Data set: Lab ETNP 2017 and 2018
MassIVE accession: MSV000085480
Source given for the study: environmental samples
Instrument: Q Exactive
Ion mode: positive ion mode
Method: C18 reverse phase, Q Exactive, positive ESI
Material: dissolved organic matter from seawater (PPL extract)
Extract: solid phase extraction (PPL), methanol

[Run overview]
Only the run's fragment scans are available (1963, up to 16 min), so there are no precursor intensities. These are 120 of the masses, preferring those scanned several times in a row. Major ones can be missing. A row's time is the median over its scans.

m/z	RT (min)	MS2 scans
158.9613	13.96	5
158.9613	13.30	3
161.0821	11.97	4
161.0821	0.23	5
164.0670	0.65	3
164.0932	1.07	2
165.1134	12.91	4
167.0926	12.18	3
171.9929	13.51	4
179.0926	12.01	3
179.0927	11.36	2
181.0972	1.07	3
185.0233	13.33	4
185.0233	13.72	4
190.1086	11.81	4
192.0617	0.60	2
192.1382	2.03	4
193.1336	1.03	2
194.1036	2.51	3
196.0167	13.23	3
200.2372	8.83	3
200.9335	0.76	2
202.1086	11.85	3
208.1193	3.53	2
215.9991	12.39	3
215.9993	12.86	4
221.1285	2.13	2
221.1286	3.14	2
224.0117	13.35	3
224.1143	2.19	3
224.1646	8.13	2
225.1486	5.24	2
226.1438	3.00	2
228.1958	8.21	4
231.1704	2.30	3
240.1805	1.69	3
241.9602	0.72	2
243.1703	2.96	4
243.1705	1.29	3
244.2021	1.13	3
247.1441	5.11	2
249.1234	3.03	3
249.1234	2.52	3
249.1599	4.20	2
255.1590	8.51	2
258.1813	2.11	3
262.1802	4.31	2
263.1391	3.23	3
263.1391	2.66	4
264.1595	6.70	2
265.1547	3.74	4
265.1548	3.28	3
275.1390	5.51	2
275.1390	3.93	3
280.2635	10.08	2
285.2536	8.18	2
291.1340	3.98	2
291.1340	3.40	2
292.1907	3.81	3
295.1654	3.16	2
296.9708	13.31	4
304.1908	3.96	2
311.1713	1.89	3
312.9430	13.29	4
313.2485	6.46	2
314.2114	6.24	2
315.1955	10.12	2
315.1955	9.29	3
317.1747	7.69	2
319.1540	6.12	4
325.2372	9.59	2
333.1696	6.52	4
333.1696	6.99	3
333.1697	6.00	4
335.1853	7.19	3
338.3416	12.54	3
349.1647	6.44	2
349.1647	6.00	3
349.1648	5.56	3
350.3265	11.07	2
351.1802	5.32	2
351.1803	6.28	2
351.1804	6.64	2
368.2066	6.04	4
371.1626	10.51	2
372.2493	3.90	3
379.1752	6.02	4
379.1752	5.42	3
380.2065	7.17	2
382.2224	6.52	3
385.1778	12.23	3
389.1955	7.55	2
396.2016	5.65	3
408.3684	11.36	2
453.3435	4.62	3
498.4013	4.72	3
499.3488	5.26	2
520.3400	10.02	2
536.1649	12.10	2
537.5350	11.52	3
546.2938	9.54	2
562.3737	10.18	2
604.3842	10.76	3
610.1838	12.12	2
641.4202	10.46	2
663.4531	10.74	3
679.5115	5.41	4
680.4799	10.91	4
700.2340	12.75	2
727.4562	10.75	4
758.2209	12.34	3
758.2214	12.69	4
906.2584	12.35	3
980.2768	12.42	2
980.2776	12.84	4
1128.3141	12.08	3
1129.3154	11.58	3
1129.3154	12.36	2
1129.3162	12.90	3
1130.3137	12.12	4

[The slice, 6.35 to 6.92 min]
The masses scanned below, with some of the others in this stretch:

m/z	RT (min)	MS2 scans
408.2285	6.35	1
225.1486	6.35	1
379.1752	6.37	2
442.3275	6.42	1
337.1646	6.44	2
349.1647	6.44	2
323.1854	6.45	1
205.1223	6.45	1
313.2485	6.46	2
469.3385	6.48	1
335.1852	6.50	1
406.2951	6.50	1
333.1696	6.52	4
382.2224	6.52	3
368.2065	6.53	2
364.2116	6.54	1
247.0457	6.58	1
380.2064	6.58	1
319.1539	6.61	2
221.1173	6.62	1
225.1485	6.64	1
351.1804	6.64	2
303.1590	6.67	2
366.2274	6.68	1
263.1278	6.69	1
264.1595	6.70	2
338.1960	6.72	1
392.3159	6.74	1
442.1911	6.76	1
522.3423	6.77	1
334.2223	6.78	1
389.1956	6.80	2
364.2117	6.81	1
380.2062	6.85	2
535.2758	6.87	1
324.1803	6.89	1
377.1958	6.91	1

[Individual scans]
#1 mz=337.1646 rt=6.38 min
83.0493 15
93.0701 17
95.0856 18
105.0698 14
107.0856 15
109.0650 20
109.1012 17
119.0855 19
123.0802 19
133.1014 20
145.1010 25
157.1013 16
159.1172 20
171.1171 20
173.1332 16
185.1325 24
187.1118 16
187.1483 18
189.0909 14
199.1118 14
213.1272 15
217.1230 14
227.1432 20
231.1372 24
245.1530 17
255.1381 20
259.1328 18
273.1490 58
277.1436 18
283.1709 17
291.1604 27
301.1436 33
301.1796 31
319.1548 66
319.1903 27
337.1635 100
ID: Likely formula C18H24O6 ([M+H]+, ion C18H25O6+). Confidence 0.96.
Fragment ions:
- 83.0493: C5H7O+
- 93.0701: C7H9+
- 95.0856: C7H11+
- 105.0698: C8H9+
- 107.0856: C8H11+
- 109.0650: C7H9O+
- 109.1012: C8H13+
- 119.0855: C9H11+
- 123.0802: C8H11O+
- 133.1014: C10H13+
- 145.1010: C11H13+
- 157.1013: C12H13+
- 159.1172: C12H15+
- 171.1171: C13H15+
- 173.1332: C13H17+
- 185.1325: C14H17+
- 187.1118: C13H15O+
- 187.1483: C14H19+
- 189.0909: C12H13O2+
- 199.1118: C14H15O+
- 213.1272: C15H17O+
- 217.1230: C14H17O2+
- 227.1432: C16H19O+
- 231.1372: C15H19O2+
- 245.1530: C16H21O2+ (loss of C2H4O4)
- 255.1381: C17H19O2+
- 259.1328: C16H19O3+ (loss of C2H6O3)
- 273.1490: C17H21O3+ (loss of CH2O2 + H2O)
- 277.1436: C16H21O4+ (loss of C2H4O2)
- 301.1436: C18H21O4+ (loss of 2 H2O)
- 319.1548: C18H23O5+ (loss of H2O)
- 337.1635: C18H25O6+ (precursor)

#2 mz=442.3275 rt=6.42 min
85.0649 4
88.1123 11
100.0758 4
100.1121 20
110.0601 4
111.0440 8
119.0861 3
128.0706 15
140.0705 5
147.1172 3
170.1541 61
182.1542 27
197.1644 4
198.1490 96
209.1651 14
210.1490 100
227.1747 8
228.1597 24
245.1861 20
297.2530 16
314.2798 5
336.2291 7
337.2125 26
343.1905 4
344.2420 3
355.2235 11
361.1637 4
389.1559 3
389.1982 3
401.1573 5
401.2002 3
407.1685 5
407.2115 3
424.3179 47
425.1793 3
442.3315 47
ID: Likely formula C23H43N3O5 ([M+H]+, ion C23H44N3O5+). Confidence 0.97.
Fragment ions:
- 88.1123: C5H14N+
- 100.0758: C5H10NO+
- 100.1121: C6H14N+
- 110.0601: C6H8NO+
- 111.0440: C6H7O2+
- 128.0706: C6H10NO2+
- 140.0705: C7H10NO2+
- 170.1541: C10H20NO+
- 182.1542: C11H20NO+
- 198.1490: C11H20NO2+
- 209.1651: C12H21N2O+
- 210.1490: C12H20NO2+
- 227.1747: C12H23N2O2+
- 228.1597: C12H22NO3+
- 245.1861: C12H25N2O3+
- 297.2530: C17H33N2O2+
- 314.2798: C17H36N3O2+
- 355.2235: C18H31N2O5+ (loss of C5H13N)
- 424.3179: C23H42N3O4+ (loss of H2O)
- 442.3315: C23H44N3O5+ (precursor)

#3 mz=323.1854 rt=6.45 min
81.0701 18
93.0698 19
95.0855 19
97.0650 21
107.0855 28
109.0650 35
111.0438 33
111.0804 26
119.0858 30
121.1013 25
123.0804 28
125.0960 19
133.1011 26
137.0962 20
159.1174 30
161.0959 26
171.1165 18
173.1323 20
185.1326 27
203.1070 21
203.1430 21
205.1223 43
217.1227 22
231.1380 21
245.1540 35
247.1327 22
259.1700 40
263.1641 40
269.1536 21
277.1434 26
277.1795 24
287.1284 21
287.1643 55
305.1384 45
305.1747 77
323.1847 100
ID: Ion formula C18H27O5+; adduct and structure open. Confidence 0.99.
Fragment ions:
- 81.0701: C6H9+
- 93.0698: C7H9+
- 95.0855: C7H11+
- 97.0650: C6H9O+
- 107.0855: C8H11+
- 109.0650: C7H9O+
- 111.0438: C6H7O2+
- 111.0804: C7H11O+
- 119.0858: C9H11+
- 121.1013: C9H13+
- 123.0804: C8H11O+
- 125.0960: C8H13O+
- 133.1011: C10H13+
- 137.0962: C9H13O+
- 159.1174: C12H15+
- 161.0959: C11H13O+
- 171.1165: C13H15+
- 173.1323: C13H17+
- 185.1326: C14H17+
- 203.1070: C13H15O2+
- 203.1430: C14H19O+
- 205.1223: C13H17O2+
- 217.1227: C14H17O2+
- 231.1380: C15H19O2+ (loss of C3H8O3)
- 245.1540: C16H21O2+ (loss of C2H6O3)
- 247.1327: C15H19O3+ (loss of C3H8O2)
- 259.1700: C17H23O2+ (loss of CH2O2 + H2O)
- 263.1641: C16H23O3+ (loss of C2H4O2)
- 269.1536: C18H21O2+ (loss of 3 H2O)
- 277.1434: C16H21O4+ (loss of C2H6O)
- 277.1795: C17H25O3+ (loss of CH2O2)
- 287.1643: C18H23O3+ (loss of 2 H2O)
- 305.1747: C18H25O4+ (loss of H2O)
- 323.1847: C18H27O5+ (precursor)

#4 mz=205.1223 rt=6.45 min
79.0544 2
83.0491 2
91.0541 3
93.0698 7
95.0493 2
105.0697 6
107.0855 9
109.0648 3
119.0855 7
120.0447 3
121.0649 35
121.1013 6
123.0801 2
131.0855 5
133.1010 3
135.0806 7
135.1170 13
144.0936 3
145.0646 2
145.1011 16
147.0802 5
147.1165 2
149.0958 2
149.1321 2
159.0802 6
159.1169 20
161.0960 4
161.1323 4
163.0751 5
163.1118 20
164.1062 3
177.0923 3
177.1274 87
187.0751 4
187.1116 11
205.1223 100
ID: Ion formula C13H17O2+; adduct and structure open. Confidence 1.00.
Fragment ions:
- 93.0698: C7H9+
- 105.0697: C8H9+
- 107.0855: C8H11+ (loss of C5H6O2)
- 119.0855: C9H11+ (loss of C4H6O2)
- 121.0649: C8H9O+ (loss of C5H8O)
- 121.1013: C9H13+ (loss of C4H4O2)
- 131.0855: C10H11+ (loss of C3H6O2)
- 135.0806: C9H11O+ (loss of C4H6O)
- 135.1170: C10H15+ (loss of C3H2O2)
- 145.1011: C11H13+ (loss of C2H4O2)
- 147.0802: C10H11O+ (loss of C3H6O)
- 159.0802: C11H11O+ (loss of C2H6O)
- 159.1169: C12H15+ (loss of CH2O2)
- 161.0960: C11H13O+ (loss of C2H4O)
- 161.1323: C12H17+ (loss of CO2)
- 163.0751: C10H11O2+ (loss of C3H6)
- 163.1118: C11H15O+ (loss of C2H2O)
- 177.1274: C12H17O+ (loss of CO)
- 187.1116: C13H15O+ (loss of H2O)
- 205.1223: C13H17O2+ (precursor)

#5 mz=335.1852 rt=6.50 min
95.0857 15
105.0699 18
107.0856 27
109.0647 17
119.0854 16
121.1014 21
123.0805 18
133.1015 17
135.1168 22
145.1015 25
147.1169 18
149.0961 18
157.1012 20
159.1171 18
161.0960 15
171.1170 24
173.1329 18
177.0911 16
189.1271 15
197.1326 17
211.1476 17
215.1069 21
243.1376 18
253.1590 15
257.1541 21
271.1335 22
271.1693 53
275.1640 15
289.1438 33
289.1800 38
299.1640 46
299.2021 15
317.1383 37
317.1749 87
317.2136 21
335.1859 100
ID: Ion formula C19H27O5+; adduct and structure open. Confidence 1.00.
Fragment ions:
- 95.0857: C7H11+
- 105.0699: C8H9+
- 107.0856: C8H11+
- 109.0647: C7H9O+
- 119.0854: C9H11+
- 121.1014: C9H13+
- 123.0805: C8H11O+
- 133.1015: C10H13+
- 135.1168: C10H15+
- 145.1015: C11H13+
- 147.1169: C11H15+
- 149.0961: C10H13O+
- 157.1012: C12H13+
- 159.1171: C12H15+
- 161.0960: C11H13O+
- 171.1170: C13H15+
- 173.1329: C13H17+
- 177.0911: C11H13O2+
- 189.1271: C13H17O+
- 197.1326: C15H17+
- 211.1476: C16H19+
- 215.1069: C14H15O2+
- 243.1376: C16H19O2+ (loss of C3H8O3)
- 253.1590: C18H21O+
- 257.1541: C17H21O2+ (loss of C2H6O3)
- 271.1335: C17H19O3+
- 271.1693: C18H23O2+ (loss of CH2O2 + H2O)
- 275.1640: C17H23O3+ (loss of C2H4O2)
- 289.1438: C17H21O4+ (loss of C2H6O)
- 289.1800: C18H25O3+ (loss of CH2O2)
- 299.1640: C19H23O3+ (loss of 2 H2O)
- 317.1749: C19H25O4+ (loss of H2O)
- 335.1859: C19H27O5+ (precursor)

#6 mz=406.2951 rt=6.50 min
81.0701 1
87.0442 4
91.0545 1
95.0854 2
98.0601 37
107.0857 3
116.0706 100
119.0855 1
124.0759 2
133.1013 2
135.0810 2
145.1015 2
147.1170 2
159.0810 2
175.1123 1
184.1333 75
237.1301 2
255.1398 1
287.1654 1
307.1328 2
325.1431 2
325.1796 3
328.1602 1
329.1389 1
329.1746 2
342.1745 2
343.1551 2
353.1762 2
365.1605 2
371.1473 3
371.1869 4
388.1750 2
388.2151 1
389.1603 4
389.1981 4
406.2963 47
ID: Ion formula C24H40NO4+; adduct and structure open. Confidence 0.96.
Fragment ions:
- 87.0442: C4H7O2+
- 98.0601: C5H8NO+
- 116.0706: C5H10NO2+
- 184.1333: C10H18NO2+
- 406.2963: C24H40NO4+ (precursor)

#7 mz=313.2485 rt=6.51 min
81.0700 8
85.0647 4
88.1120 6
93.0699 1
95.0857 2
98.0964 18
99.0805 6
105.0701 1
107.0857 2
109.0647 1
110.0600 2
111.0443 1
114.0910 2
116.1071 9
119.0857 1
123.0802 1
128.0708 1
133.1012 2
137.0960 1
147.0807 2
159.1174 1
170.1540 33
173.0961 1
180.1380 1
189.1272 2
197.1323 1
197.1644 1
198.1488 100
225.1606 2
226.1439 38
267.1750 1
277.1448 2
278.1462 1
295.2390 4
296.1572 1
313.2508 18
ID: Likely formula C17H32N2O3 ([M+H]+, ion C17H33N2O3+). Confidence 0.86.
Fragment ions:
- 81.0700: C6H9+
- 88.1120: C5H14N+
- 98.0964: C6H12N+
- 99.0805: C6H11O+
- 116.1071: C6H14NO+
- 170.1540: C10H20NO+
- 198.1488: C11H20NO2+
- 226.1439: C12H20NO3+ (loss of C5H13N)
- 313.2508: C17H33N2O3+ (precursor)
Possible structures for C17H32N2O3 [M+H]+ (probability):
- CCCCCNC(=O)CCCCC(=O)NCCCCCC=O (in silico) (11%)
- something else (89%)

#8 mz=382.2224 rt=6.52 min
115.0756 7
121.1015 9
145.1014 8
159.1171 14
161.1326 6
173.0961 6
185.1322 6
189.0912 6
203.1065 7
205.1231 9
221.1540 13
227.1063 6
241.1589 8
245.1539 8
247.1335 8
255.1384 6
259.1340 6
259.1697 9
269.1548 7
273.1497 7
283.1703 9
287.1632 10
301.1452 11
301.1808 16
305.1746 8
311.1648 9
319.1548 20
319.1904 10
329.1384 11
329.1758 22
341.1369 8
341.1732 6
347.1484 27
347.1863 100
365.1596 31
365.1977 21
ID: Likely formula C20H28O6 ([M+NH4]+, ion C20H32NO6+). Confidence 0.98.
Fragment ions:
- 115.0756: C6H11O2+
- 121.1015: C9H13+
- 145.1014: C11H13+
- 159.1171: C12H15+
- 161.1326: C12H17+
- 173.0961: C12H13O+
- 185.1322: C14H17+
- 189.0912: C12H13O2+
- 203.1065: C13H15O2+
- 205.1231: C13H17O2+
- 221.1540: C14H21O2+
- 241.1589: C17H21O+
- 245.1539: C16H21O2+
- 247.1335: C15H19O3+
- 255.1384: C17H19O2+
- 259.1697: C17H23O2+
- 283.1703: C19H23O2+
- 301.1808: C19H25O3+
- 305.1746: C18H25O4+ (loss of C2H7NO2)
- 311.1648: C20H23O3+
- 319.1548: C18H23O5+
- 319.1904: C19H27O4+ (loss of CH5NO2)
- 329.1758: C20H25O4+ (loss of 2 H2O + NH3)
- 347.1863: C20H27O5+ (loss of H2O + NH3)

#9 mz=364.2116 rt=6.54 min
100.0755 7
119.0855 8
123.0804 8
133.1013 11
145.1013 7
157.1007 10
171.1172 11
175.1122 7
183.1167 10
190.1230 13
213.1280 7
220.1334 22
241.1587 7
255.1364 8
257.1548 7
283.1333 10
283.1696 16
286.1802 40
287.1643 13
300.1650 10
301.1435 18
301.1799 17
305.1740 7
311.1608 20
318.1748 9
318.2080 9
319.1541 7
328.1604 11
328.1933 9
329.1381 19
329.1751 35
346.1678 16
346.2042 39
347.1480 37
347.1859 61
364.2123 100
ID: Ion formula C20H30NO5+; adduct and structure open. Confidence 0.99.
Fragment ions:
- 100.0755: C5H10NO+
- 119.0855: C9H11+
- 123.0804: C8H11O+
- 133.1013: C10H13+
- 145.1013: C11H13+
- 157.1007: C12H13+
- 171.1172: C13H15+
- 175.1122: C12H15O+
- 183.1167: C14H15+
- 190.1230: C12H16NO+
- 213.1280: C15H17O+
- 220.1334: C13H18NO2+
- 241.1587: C17H21O+
- 283.1333: C18H19O3+
- 283.1696: C19H23O2+
- 286.1802: C18H24NO2+ (loss of C2H6O3)
- 287.1643: C18H23O3+ (loss of C2H7NO2)
- 301.1435: C18H21O4+
- 301.1799: C19H25O3+ (loss of CH5NO2)
- 305.1740: C18H25O4+ (loss of C2H5NO)
- 319.1541: C18H23O5+ (loss of C2H7N)
- 329.1751: C20H25O4+ (loss of H2O + NH3)
- 347.1859: C20H27O5+ (loss of NH3)
- 364.2123: C20H30NO5+ (precursor)

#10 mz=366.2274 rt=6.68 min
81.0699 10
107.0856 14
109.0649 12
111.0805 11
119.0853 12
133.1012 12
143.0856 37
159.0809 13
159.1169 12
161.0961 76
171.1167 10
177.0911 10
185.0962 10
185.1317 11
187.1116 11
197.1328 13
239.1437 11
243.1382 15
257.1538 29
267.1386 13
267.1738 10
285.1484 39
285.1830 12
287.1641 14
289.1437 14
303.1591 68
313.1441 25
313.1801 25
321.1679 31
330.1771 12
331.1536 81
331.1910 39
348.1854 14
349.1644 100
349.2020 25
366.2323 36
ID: Likely formula C20H28O5 ([M+NH4]+, ion C20H32NO5+). Confidence 0.91.
Fragment ions:
- 81.0699: C6H9+
- 107.0856: C8H11+
- 109.0649: C7H9O+
- 111.0805: C7H11O+
- 119.0853: C9H11+
- 133.1012: C10H13+
- 143.0856: C11H11+
- 159.0809: C11H11O+
- 159.1169: C12H15+
- 161.0961: C11H13O+
- 171.1167: C13H15+
- 177.0911: C11H13O2+
- 185.0962: C13H13O+
- 185.1317: C14H17+
- 187.1116: C13H15O+
- 197.1328: C15H17+
- 239.1437: C17H19O+
- 257.1538: C17H21O2+
- 267.1386: C18H19O2+
- 267.1738: C19H23O+
- 285.1484: C18H21O3+
- 287.1641: C18H23O3+
- 289.1437: C17H21O4+
- 303.1591: C18H23O4+
- 313.1801: C20H25O3+ (loss of 2 H2O + NH3)
- 331.1910: C20H27O4+ (loss of H2O + NH3)
- 349.2020: C20H29O5+ (loss of NH3)

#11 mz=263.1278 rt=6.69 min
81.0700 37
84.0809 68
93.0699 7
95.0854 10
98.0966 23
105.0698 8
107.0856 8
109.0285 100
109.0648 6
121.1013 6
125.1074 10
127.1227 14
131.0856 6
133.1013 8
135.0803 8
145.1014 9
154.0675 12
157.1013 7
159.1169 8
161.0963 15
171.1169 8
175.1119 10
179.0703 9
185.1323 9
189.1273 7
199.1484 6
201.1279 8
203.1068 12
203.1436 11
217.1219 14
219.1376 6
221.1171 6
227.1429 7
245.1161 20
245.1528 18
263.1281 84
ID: Mass differences fit CH2O2 to 217.1219, C2H4O2 to 203.1068. By mass alone: 171.1169 C13H15+, 159.1169 C12H15+, 157.1013 C12H13+, 145.1014 C11H13+, 135.0803 C9H11O+, 133.1013 C10H13+, 131.0856 C10H11+, 127.1227 C7H15N2+, 125.1074 C7H13N2+, 121.1013 C9H13+, 109.0648 C7H9O+, 109.0285 C6H5O2+, 107.0856 C8H11+, 105.0698 C8H9+, 98.0966 C6H12N+, 95.0854 C7H11+, 93.0699 C7H9+, 84.0809 C5H10N+, 81.0700 C6H9+.

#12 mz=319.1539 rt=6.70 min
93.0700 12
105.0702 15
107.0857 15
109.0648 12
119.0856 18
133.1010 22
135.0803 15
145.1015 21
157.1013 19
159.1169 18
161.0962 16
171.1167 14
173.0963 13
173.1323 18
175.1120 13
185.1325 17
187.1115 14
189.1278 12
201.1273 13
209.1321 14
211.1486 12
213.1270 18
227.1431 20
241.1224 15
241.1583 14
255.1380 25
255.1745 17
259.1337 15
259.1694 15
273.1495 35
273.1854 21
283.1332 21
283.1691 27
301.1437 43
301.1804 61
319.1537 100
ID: Ion formula C18H23O5+; adduct and structure open. May be an in-source fragment. Confidence 1.00.
Fragment ions:
- 93.0700: C7H9+
- 105.0702: C8H9+
- 107.0857: C8H11+
- 109.0648: C7H9O+
- 119.0856: C9H11+
- 133.1010: C10H13+
- 135.0803: C9H11O+
- 145.1015: C11H13+
- 157.1013: C12H13+
- 159.1169: C12H15+
- 161.0962: C11H13O+
- 171.1167: C13H15+
- 173.0963: C12H13O+
- 173.1323: C13H17+
- 175.1120: C12H15O+
- 185.1325: C14H17+
- 187.1115: C13H15O+
- 189.1278: C13H17O+
- 201.1273: C14H17O+
- 209.1321: C16H17+
- 211.1486: C16H19+
- 213.1270: C15H17O+
- 227.1431: C16H19O+ (loss of C2H4O4)
- 241.1224: C16H17O2+ (loss of C2H6O3)
- 241.1583: C17H21O+ (loss of CH2O4)
- 255.1380: C17H19O2+ (loss of CH2O2 + H2O)
- 259.1337: C16H19O3+ (loss of C2H4O2)
- 273.1495: C17H21O3+ (loss of CH2O2)
- 283.1332: C18H19O3+ (loss of 2 H2O)
- 301.1437: C18H21O4+ (loss of H2O)
- 319.1537: C18H23O5+ (precursor)

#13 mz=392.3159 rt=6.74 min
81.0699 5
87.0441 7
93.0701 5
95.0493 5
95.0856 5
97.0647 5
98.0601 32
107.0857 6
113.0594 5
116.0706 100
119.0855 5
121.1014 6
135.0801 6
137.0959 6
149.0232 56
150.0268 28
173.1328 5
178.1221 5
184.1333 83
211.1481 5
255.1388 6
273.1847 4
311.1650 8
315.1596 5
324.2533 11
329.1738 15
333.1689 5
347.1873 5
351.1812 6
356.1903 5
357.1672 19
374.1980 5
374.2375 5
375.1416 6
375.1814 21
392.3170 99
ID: Tentative composition C24H42NO3+. Confidence 0.64.
Fragment ions:
- 81.0699: C6H9+
- 87.0441: C4H7O2+
- 93.0701: C7H9+
- 95.0493: C6H7O+
- 95.0856: C7H11+
- 97.0647: C6H9O+
- 98.0601: C5H8NO+
- 107.0857: C8H11+
- 113.0594: C6H9O2+
- 116.0706: C5H10NO2+
- 119.0855: C9H11+
- 121.1014: C9H13+
- 135.0801: C9H11O+
- 137.0959: C9H13O+
- 149.0232: C8H5O3+
- 173.1328: C13H17+
- 178.1221: C11H16NO+
- 184.1333: C10H18NO2+
- 211.1481: C16H19+
- 324.2533: C19H34NO3+ (loss of C5H8)
- 392.3170: C24H42NO3+ (precursor)

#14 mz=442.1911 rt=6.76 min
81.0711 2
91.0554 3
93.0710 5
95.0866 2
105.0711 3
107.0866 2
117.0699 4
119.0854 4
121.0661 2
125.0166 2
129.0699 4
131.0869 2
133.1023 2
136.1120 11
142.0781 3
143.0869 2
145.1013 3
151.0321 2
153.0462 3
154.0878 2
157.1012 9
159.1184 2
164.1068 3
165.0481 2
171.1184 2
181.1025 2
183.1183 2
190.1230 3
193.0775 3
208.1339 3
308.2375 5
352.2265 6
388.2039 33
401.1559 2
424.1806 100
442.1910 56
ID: Mass differences fit H2O to 424.1806. By mass alone: 157.1012 C12H13+, 136.1120 C9H14N+.

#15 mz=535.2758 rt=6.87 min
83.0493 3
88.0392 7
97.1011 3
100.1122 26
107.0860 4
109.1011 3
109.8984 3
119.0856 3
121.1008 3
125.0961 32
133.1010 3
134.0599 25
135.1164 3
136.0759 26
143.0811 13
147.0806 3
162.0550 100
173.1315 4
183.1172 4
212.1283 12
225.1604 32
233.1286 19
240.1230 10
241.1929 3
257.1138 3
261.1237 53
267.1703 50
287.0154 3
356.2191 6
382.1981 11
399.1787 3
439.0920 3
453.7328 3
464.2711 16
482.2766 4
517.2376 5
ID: By mass alone: 143.0811 C6H11N2O2+, 136.0759 C8H10NO+, 125.0961 C8H13O+, 100.1122 C6H14N+, 88.0392 C3H6NO2+. Ranked ion formulas (unconfirmed): C26H39N4O8+, score 0.26.

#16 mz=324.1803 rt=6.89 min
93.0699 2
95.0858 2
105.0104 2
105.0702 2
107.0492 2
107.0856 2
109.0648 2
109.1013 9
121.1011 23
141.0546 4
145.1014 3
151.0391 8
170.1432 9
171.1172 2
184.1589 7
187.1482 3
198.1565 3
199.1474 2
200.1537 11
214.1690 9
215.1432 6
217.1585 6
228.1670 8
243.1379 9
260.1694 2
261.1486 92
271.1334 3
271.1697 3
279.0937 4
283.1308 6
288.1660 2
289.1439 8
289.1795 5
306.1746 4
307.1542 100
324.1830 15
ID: Likely formula C17H22O5 ([M+NH4]+, ion C17H26NO5+). Confidence 0.96.
Fragment ions:
- 109.1013: C8H13+
- 121.1011: C9H13+
- 151.0391: C8H7O3+
- 215.1432: C15H19O+
- 217.1585: C15H21O+
- 243.1379: C16H19O2+
- 261.1486: C16H21O3+ (loss of CH5NO2)
- 289.1439: C17H21O4+ (loss of H2O + NH3)
- 307.1542: C17H23O5+ (loss of NH3)
- 324.1830: C17H26NO5+ (precursor)

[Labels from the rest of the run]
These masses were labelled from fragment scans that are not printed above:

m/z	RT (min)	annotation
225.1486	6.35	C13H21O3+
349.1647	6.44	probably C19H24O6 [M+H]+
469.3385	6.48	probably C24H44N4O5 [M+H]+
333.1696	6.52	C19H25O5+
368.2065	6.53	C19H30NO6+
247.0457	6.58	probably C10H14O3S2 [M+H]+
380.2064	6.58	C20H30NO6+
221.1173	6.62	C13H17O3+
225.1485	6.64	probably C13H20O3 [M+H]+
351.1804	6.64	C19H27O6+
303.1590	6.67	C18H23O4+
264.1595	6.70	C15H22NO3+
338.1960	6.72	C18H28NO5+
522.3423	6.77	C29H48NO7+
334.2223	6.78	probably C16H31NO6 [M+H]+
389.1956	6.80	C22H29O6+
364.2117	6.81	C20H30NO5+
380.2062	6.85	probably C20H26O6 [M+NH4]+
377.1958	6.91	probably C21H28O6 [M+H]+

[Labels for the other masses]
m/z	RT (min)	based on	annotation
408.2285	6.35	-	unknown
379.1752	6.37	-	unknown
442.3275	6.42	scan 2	probably C23H43N3O5 [M+H]+
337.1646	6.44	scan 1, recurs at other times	probably C18H24O6 [M+H]+ (perhaps background, or a peak's tail)
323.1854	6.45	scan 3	C18H27O5+
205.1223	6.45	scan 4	C13H17O2+
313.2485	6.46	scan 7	probably C17H32N2O3 [M+H]+
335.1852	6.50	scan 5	C19H27O5+
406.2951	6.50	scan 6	C24H40NO4+
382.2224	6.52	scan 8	probably C20H28O6 [M+NH4]+
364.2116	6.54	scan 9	C20H30NO5+
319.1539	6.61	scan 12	C18H23O5+
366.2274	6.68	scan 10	probably C20H28O5 [M+NH4]+
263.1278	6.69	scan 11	unknown
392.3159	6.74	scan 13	tentatively C24H42NO3+
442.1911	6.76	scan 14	unknown
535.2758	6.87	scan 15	unknown
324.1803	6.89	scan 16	probably C17H22O5 [M+NH4]+